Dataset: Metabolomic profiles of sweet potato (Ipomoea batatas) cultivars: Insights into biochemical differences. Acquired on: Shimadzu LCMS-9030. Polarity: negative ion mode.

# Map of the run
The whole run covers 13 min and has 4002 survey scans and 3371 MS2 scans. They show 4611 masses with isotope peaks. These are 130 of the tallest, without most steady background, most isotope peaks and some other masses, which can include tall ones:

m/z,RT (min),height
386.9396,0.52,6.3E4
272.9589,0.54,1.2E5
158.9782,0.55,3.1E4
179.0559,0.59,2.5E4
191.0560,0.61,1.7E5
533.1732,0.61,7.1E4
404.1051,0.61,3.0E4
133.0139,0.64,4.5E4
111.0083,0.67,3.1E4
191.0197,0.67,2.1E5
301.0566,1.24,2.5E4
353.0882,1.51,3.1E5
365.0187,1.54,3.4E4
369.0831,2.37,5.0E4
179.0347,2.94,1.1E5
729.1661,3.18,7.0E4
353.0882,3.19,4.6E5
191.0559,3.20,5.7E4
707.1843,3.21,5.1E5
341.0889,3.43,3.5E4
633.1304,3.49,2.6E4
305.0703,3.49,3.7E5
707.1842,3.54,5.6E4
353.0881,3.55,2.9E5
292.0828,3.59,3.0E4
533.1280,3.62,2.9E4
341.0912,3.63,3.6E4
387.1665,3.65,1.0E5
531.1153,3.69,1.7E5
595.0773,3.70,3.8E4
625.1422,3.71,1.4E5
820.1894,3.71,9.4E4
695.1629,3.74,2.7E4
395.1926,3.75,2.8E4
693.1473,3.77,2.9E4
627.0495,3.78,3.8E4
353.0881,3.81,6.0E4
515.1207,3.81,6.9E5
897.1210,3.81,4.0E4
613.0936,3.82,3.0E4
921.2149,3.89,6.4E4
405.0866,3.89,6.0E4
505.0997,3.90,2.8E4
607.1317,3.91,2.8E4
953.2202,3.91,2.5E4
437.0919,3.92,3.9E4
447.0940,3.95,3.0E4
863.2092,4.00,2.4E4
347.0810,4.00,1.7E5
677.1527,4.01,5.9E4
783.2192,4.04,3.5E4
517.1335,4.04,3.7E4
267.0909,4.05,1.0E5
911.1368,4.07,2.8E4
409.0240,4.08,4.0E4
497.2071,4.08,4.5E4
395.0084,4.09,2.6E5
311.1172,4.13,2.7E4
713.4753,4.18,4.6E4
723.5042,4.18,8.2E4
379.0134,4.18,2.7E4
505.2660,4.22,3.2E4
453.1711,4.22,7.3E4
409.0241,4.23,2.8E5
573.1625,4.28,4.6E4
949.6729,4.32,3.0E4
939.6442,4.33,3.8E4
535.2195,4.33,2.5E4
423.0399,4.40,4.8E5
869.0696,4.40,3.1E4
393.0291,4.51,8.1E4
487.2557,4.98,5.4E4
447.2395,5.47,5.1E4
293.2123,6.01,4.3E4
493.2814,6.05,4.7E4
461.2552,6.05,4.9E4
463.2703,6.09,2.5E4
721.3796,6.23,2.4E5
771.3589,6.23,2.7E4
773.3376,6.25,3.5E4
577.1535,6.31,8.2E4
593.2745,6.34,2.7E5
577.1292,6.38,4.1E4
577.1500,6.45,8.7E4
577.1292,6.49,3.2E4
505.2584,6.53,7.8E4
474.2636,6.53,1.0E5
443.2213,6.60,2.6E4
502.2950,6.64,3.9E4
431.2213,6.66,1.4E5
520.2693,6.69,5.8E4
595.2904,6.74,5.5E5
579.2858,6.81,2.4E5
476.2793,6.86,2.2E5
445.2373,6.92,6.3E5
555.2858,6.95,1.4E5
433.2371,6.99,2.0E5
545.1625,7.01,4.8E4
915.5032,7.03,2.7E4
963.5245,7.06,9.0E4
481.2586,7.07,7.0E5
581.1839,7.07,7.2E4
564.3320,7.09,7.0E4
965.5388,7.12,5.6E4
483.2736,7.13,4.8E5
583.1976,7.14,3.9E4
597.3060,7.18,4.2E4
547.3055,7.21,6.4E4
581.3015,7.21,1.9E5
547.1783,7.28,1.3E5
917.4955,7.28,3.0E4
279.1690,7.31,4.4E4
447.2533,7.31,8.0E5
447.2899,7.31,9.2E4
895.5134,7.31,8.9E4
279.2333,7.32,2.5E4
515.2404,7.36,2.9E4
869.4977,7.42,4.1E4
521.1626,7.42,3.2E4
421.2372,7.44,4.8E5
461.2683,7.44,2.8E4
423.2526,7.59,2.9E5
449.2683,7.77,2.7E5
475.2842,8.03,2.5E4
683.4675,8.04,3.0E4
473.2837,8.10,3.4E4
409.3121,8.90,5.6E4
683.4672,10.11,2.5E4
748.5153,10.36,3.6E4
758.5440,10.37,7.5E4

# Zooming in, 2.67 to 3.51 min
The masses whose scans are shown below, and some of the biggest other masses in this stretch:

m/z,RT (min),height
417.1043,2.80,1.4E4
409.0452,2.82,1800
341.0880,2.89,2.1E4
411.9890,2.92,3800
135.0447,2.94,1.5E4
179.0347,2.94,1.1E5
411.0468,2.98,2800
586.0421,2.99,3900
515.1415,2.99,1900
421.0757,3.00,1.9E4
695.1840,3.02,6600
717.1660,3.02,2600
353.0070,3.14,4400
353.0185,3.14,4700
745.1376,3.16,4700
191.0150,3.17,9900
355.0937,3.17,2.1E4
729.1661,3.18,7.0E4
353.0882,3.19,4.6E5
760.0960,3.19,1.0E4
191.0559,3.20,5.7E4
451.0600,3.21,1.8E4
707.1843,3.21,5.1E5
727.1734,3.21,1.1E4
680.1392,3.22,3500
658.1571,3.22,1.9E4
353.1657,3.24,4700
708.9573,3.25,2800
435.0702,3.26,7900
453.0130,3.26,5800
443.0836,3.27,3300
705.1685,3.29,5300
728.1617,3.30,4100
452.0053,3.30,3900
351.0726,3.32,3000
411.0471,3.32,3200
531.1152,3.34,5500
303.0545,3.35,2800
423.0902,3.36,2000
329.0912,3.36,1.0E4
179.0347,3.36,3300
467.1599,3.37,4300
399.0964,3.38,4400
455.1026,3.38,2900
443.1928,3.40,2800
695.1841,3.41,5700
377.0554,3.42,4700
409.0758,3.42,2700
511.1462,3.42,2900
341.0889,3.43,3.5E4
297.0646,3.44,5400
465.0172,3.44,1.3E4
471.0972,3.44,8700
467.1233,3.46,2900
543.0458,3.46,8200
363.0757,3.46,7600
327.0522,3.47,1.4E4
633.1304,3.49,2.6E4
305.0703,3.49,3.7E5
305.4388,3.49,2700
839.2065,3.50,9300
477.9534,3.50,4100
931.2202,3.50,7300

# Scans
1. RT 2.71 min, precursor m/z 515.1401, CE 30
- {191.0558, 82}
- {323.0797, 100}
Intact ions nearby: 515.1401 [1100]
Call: Ion formula probably C22H27O14-.

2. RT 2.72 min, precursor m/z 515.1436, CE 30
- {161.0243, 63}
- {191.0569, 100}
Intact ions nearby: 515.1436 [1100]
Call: The ion is C22H27O14-. This scan alone may not settle the call. Confidence 0.90.
Possible structures for C22H28O14 [M-H]- (probability): O=C(C=Cc1ccc(O)c(OC2OC(CO)C(O)C(O)C2O)c1)OC1CC(O)(C(=O)O)CC(O)C1O (in silico): 0.08 | O=C(C=Cc1ccc(O)c(OC2OC(CO)C(O)C(O)C2O)c1)OC1(C(=O)O)CC(O)C(O)C(O)C1 (in silico): 0.03 | something else: 0.89
Peak assignments: 161.0243: C9H5O3- | 191.0569: C7H11O6-

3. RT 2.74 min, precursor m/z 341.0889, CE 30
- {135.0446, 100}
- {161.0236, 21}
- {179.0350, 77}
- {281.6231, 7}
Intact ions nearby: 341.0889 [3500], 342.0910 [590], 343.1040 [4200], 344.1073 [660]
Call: [M-H]- of C15H18O9; probably Caffeic acid hexoside, O=C(C=Cc1ccc(O)c(O)c1)OC1OC(CO)C(O)C(O)C1O or a near isomer. Confidence 0.81.
Possible structures for C15H18O9 [M-H]- (probability): Caffeic acid hexoside, O=C(C=Cc1ccc(O)c(O)c1)OC1OC(CO)C(O)C(O)C1O: 0.13 | O=C(C=Cc1ccc(O)c(O)c1)OC1C(O)C(O)C(O)C(O)C1O: 0.05 | O=CC(OC(=O)C=Cc1ccc(O)c(O)c1)C(O)C(O)C(O)CO: 0.05 | Glucocaffeic acid, O=C(O)C=Cc1ccc(OC2OC(CO)C(O)C(O)C2O)c(O)c1: 0.04 | Caffeic acid 3-glucoside, O=C(O)C=Cc1ccc(O)c(OC2OC(CO)C(O)C(O)C2O)c1: 0.03 | something else: 0.70
Peak assignments: 135.0446: C8H7O2- | 161.0236: C9H5O3- | 179.0350: C9H7O4-

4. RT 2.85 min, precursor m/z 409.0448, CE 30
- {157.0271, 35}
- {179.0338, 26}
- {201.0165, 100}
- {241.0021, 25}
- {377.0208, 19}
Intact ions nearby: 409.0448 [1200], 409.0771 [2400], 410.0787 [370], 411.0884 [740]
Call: Ranked ion formulas (unconfirmed): C14H19O10P2- 0.10. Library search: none. The spectrum may be mixed.

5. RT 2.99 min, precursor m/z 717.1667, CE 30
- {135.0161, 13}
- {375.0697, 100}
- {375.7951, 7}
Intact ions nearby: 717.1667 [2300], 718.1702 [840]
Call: C31H34NaO18-; most likely C31H36O18 as [M+Na-2H]-. No structure assigned. This ion alone may not settle the call. Confidence 0.73.

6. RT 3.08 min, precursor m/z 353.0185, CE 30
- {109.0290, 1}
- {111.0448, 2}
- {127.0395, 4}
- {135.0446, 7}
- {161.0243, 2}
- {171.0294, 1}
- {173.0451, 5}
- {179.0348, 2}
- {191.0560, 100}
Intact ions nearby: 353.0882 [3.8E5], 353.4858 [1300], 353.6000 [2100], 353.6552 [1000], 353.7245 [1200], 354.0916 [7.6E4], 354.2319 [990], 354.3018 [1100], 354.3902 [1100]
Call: Ranked ion formulas (unconfirmed): C11H15O9P2- 0.16; C11H13O11S- 0.15. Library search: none. The spectrum may be mixed.

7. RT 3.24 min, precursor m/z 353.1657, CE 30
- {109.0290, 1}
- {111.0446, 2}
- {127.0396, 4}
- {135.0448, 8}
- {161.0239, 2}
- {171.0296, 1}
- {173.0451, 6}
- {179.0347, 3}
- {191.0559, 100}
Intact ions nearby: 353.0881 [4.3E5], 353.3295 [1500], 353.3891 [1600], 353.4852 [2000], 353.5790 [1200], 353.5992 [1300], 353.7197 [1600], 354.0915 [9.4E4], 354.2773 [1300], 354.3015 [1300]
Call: Ranked ion formulas (unconfirmed): C15H29O7S- 0.49. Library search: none. The spectrum may be mixed.

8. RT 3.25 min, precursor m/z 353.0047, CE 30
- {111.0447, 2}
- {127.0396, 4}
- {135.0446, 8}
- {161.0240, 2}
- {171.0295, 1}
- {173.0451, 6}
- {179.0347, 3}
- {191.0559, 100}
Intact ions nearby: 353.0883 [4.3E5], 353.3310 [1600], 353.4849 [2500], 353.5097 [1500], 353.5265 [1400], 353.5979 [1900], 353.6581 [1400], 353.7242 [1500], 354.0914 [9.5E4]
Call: Ranked ion formulas (unconfirmed): C10H14N2O6PS2- 0.10. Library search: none. The spectrum may be mixed.

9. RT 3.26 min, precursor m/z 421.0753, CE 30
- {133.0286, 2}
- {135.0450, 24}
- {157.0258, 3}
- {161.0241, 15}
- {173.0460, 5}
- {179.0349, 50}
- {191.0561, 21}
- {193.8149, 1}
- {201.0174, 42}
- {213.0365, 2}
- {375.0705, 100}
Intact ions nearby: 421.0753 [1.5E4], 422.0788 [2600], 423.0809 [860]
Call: Ion formula probably C17H18NaO11-. This ion alone may not settle the call. Confidence 0.71.
Peak assignments: 135.0450: C8H7O2- | 161.0241: C9H5O3- | 173.0460: C7H9O5- | 179.0349: C9H7O4- | 191.0561: C7H11O6- | 201.0174: C9H6NaO4- | 375.0705: C16H16NaO9- (CH2O2 lost)

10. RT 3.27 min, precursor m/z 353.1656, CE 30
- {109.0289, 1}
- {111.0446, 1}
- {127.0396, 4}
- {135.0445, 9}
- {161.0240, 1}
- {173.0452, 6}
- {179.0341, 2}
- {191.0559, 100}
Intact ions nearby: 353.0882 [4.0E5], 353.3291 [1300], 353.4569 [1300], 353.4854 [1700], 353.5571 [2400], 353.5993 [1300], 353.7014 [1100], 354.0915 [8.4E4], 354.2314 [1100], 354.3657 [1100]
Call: Ranked ion formulas (unconfirmed): C15H29O7S- 0.59. If right, neutral C15H30O7S, [M-H]-. Assuming C15H29O7S-: fragment formulas: 191.0559 C7H11O6-, 173.0452 C7H9O5-, 135.0445 C8H7O2-. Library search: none. The spectrum may be mixed.

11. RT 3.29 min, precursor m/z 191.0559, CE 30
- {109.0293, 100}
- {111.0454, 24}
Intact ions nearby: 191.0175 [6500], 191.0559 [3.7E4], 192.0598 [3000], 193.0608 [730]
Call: Ion formula probably C7H11O6-. Confidence 0.73.
Possible structures (probability): Quinic acid, O=C(O)C1(O)CC(O)C(O)C(O)C1 as [M-H]-: 0.07 | 2-epi-5-epi-valiolone, O=C1CC(O)(CO)C(O)C(O)C1O as [M-H]-: 0.05 | 2,3,4,5-tetrahydroxycyclohexane-1-carboxylic acid, O=C(O)C1CC(O)C(O)C(O)C1O as [M-H]-: 0.04 | Conduritol, OC1C=CC(O)C(O)C1O as [M+HCOO]-: 0.03 | something else: 0.81
Peak assignments: 109.0293: C6H5O2- | 111.0454: C6H7O2- (CH4O4 lost)

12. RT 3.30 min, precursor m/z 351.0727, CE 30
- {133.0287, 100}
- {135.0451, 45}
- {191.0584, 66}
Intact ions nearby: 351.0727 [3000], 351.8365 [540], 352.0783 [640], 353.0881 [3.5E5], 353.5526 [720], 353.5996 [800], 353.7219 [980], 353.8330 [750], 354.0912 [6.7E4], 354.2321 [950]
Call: Tentatively Chlorogenoquinone (Not validated), O=C(C=CC1=CC(=O)C(=O)C=C1)OC1CC(O)(C(=O)O)CC(O)C1O or a related isomer (C16H16O9, [M-H]-). Confidence 0.60. Likely class: Organooxygen compounds.
Possible structures for C16H16O9 [M-H]- (probability): Chlorogenoquinone (Not validated), O=C(C=CC1=CC(=O)C(=O)C=C1)OC1CC(O)(C(=O)O)CC(O)C1O: 0.18 | something else: 0.82
Peak assignments: 133.0287: C8H5O2- | 135.0451: C8H7O2-

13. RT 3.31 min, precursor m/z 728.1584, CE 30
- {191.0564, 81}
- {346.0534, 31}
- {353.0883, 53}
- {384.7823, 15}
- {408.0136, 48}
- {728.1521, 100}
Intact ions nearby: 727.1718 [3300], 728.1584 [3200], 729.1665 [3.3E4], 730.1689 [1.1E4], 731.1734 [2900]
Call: No formula scored well. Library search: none.

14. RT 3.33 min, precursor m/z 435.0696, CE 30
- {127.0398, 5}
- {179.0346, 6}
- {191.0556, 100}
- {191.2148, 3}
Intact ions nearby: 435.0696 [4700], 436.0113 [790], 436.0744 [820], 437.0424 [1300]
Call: Ion formula probably C17H20ClO11-. This ion alone may not settle the call. Confidence 0.63.
Peak assignments: 127.0398: C6H7O3- | 179.0346: C9H7O4- | 191.0556: C7H11O6-

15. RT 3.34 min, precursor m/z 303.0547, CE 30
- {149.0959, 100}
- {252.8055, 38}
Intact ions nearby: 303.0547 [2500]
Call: Ion formula probably C12H15O7S-. This ion alone may not settle the call.

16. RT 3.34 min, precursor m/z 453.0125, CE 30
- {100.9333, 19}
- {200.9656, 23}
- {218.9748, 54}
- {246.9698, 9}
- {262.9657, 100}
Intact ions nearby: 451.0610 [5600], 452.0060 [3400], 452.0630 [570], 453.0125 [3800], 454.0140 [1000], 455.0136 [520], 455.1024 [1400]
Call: Likely inorganic or metal-containing ion. Confidence 0.80.

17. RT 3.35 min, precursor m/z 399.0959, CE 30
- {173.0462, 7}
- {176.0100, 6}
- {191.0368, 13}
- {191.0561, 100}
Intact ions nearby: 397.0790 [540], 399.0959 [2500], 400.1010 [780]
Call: Ion formula probably C17H19O11-. Confidence 0.75.
Peak assignments: 173.0462: C7H9O5- | 191.0561: C7H11O6-

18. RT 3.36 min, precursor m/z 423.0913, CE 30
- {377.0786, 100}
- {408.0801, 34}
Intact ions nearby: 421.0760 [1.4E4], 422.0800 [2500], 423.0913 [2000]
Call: Ion formula probably C17H20NaO11-. This ion alone may not settle the call. Some main peaks are unassigned, so the spectrum may be mixed.

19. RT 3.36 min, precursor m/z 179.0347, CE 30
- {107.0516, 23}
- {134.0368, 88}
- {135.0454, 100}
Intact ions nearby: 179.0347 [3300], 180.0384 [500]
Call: The ion is C9H7O4-. Possibly formed in the source. Confidence 0.91.
Peak assignments: 134.0368: C8H6O2-• | 135.0454: C8H7O2- (CO2 lost)

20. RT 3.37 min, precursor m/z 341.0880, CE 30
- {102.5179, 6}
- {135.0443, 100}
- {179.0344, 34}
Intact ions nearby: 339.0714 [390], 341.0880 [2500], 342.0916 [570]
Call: [M-H]- of C15H18O9; probably Caffeic acid hexoside, O=C(C=Cc1ccc(O)c(O)c1)OC1OC(CO)C(O)C(O)C1O or a near isomer. Confidence 0.81.
Possible structures for C15H18O9 [M-H]- (probability): Caffeic acid hexoside, O=C(C=Cc1ccc(O)c(O)c1)OC1OC(CO)C(O)C(O)C1O: 0.13 | O=C(C=Cc1ccc(O)c(O)c1)OC1C(O)C(O)C(O)C(O)C1O: 0.05 | O=CC(OC(=O)C=Cc1ccc(O)c(O)c1)C(O)C(O)C(O)CO: 0.05 | Glucocaffeic acid, O=C(O)C=Cc1ccc(OC2OC(CO)C(O)C(O)C2O)c(O)c1: 0.04 | Caffeic acid 3-glucoside, O=C(O)C=Cc1ccc(O)c(OC2OC(CO)C(O)C(O)C2O)c1: 0.03 | something else: 0.70
Peak assignments: 135.0443: C8H7O2- | 179.0344: C9H7O4-

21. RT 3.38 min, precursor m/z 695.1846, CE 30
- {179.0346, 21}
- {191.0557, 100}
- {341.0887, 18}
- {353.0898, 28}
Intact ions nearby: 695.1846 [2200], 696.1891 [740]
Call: C31H35O18-; most likely C31H36O18 as [M-H]-. No structure assigned. Confidence 0.78.
Peak assignments: 179.0346: C9H7O4- | 191.0557: C7H11O6- | 341.0887: C15H17O9-

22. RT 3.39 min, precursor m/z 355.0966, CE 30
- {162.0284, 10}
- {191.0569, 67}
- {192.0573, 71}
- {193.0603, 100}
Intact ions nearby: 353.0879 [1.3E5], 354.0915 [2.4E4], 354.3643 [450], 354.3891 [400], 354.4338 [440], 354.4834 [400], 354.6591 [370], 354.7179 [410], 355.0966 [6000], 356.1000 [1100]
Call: Ion formula probably C16H17O9-. What was isolated is the M+2 isotope of that ion. Confidence 0.72.

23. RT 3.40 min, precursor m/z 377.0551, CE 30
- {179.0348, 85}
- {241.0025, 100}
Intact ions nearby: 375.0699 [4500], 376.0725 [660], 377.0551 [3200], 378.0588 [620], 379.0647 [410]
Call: C14H17O10S-; most likely C14H18O10S as [M-H]-. No structure assigned. This scan alone may not settle the call. Confidence 0.91.
Possible structures for C14H18O10S [M-H]- (probability): CC(=O)c1ccc(OC2OC(CO)C(O)C(OS(=O)(=O)O)C2O)cc1 (in silico): 0.04 | CC(=O)c1ccc(OC2OC(COS(=O)(=O)O)C(O)C(O)C2O)cc1 (in silico): 0.03 | CC(=O)c1ccc(OC2OC(CO)C(O)C(O)C2OS(=O)(=O)O)cc1 (in silico): 0.03 | something else: 0.90
Peak assignments: 179.0348: C9H7O4- | 241.0025: C6H9O8S-

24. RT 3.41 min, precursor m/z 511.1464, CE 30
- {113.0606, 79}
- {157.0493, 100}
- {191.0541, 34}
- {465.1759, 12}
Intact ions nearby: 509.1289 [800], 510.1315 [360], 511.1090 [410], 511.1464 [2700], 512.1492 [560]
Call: The ion is C23H27O13-. This scan alone may not settle the call.

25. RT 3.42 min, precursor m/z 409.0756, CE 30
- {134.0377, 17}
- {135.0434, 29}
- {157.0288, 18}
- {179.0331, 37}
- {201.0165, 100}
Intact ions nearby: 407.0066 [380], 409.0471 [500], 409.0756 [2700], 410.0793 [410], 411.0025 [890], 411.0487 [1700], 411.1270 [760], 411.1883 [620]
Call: Elutes with scan 20, and together they fit one molecule, C15H18O9, as [M-H]- there and [M-H+HCOONa]- here. So this ion is probably C16H18NaO11-.
Peak assignments: 134.0377: C8H6O2-• | 135.0434: C6H8NaO2- | 179.0331: C7H8NaO4- | 201.0165: C9H6NaO4-

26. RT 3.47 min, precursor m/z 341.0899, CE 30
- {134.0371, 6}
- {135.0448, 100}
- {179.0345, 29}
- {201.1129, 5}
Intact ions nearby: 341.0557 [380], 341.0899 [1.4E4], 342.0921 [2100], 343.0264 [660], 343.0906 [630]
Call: C15H17O9-; most likely C15H18O9 as [M-H]-. No structure assigned. Confidence 0.99. Likely class: Organooxygen compounds.
Possible structures for C15H18O9 [M-H]- (probability): Glucocaffeic acid, O=C(O)C=Cc1ccc(OC2OC(CO)C(O)C(O)C2O)c(O)c1: 0.10 | Caffeic acid hexoside, O=C(C=Cc1ccc(O)c(O)c1)OC1OC(CO)C(O)C(O)C1O: 0.10 | Caffeic acid 3-glucoside, O=C(O)C=Cc1ccc(O)c(OC2OC(CO)C(O)C(O)C2O)c1: 0.06 | something else: 0.74
Peak assignments: 135.0448: C8H7O2- | 179.0345: C9H7O4-

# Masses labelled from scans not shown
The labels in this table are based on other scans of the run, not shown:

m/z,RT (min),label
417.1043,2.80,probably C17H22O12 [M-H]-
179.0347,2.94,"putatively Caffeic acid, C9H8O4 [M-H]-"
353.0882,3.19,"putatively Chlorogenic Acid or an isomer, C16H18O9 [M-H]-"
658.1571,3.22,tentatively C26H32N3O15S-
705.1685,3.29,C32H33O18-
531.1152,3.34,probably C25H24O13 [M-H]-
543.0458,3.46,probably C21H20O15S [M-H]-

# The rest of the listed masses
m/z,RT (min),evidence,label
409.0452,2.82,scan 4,unassigned
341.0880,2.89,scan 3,"likely Caffeic acid hexoside or an isomer, C15H18O9 [M-H]-"
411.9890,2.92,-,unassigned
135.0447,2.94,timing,probably an in-source fragment of the molecule that gives 341.0880 (likely Caffeic acid hexoside or an isomer)
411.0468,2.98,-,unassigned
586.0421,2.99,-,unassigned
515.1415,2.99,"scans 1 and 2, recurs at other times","tentatively C22H27O14- (perhaps background, or a peak's tail)"
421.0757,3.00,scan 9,tentatively C17H18NaO11-
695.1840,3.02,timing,probably [M-H]- of the molecule that gives 717.1660 (C31H36O18)
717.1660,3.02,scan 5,probably C31H36O18 [M+Na-2H]-
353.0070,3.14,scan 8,unassigned
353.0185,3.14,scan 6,unassigned
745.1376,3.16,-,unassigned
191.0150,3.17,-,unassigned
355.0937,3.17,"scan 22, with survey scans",probably an isotope peak of 353.0882
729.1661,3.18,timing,probably [2M+Na-2H]- of the molecule that gives 353.0882 (putatively Chlorogenic Acid or an isomer)
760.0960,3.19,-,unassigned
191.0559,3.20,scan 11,tentatively C7H11O6-
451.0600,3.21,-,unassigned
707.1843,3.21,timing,probably [2M-H]- of the molecule that gives 353.0882 (putatively Chlorogenic Acid or an isomer)
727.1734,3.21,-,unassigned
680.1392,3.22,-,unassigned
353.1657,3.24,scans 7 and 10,unassigned
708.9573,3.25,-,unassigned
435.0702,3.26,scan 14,tentatively C17H20ClO11-
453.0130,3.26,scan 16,probably an inorganic or metal-containing ion
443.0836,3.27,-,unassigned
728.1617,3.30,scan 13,unassigned
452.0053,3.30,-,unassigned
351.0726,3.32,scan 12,"tentatively Chlorogenoquinone (Not validated) or an isomer, C16H16O9 [M-H]-"
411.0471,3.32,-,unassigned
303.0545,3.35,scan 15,tentatively C12H15O7S-
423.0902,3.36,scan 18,tentatively C17H20NaO11- (the spectrum may be mixed)
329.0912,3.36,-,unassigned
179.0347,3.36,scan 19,C9H7O4-
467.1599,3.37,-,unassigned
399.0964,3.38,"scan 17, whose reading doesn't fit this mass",unassigned
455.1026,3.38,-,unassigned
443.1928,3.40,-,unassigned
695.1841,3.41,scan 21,probably C31H36O18 [M-H]-
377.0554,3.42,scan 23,probably C14H18O10S [M-H]-
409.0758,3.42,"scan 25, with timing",probably [M-H+HCOONa]- of the molecule that gives 341.0889 (likely Caffeic acid hexoside or an isomer)
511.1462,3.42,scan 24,probably C23H27O13-
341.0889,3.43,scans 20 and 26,"likely Caffeic acid hexoside or an isomer, C15H18O9 [M-H]-"
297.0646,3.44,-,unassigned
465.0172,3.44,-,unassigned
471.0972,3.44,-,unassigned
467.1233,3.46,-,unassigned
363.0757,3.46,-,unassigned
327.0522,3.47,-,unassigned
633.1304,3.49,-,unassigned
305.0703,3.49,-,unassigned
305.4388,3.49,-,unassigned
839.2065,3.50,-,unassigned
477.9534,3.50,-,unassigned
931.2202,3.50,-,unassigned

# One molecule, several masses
- At 2.89 min, 2 masses probably come from one molecule, likely Caffeic acid hexoside or an isomer (C15H18O9): 341.0880 [M-H]- and 135.0447 fragment.
- At 3.02 min, 2 masses probably come from one molecule, C31H36O18: 717.1660 [M+Na-2H]- and 695.1840 [M-H]-.
- At 3.19 min, 3 masses probably come from one molecule, putatively Chlorogenic Acid or an isomer (C16H18O9): 353.0882 [M-H]-, 707.1843 [2M-H]- and 729.1661 [2M+Na-2H]-.
- At 3.43 min, 2 masses probably come from one molecule, likely Caffeic acid hexoside or an isomer (C15H18O9): 341.0889 [M-H]- and 409.0758 [M-H+HCOONa]-.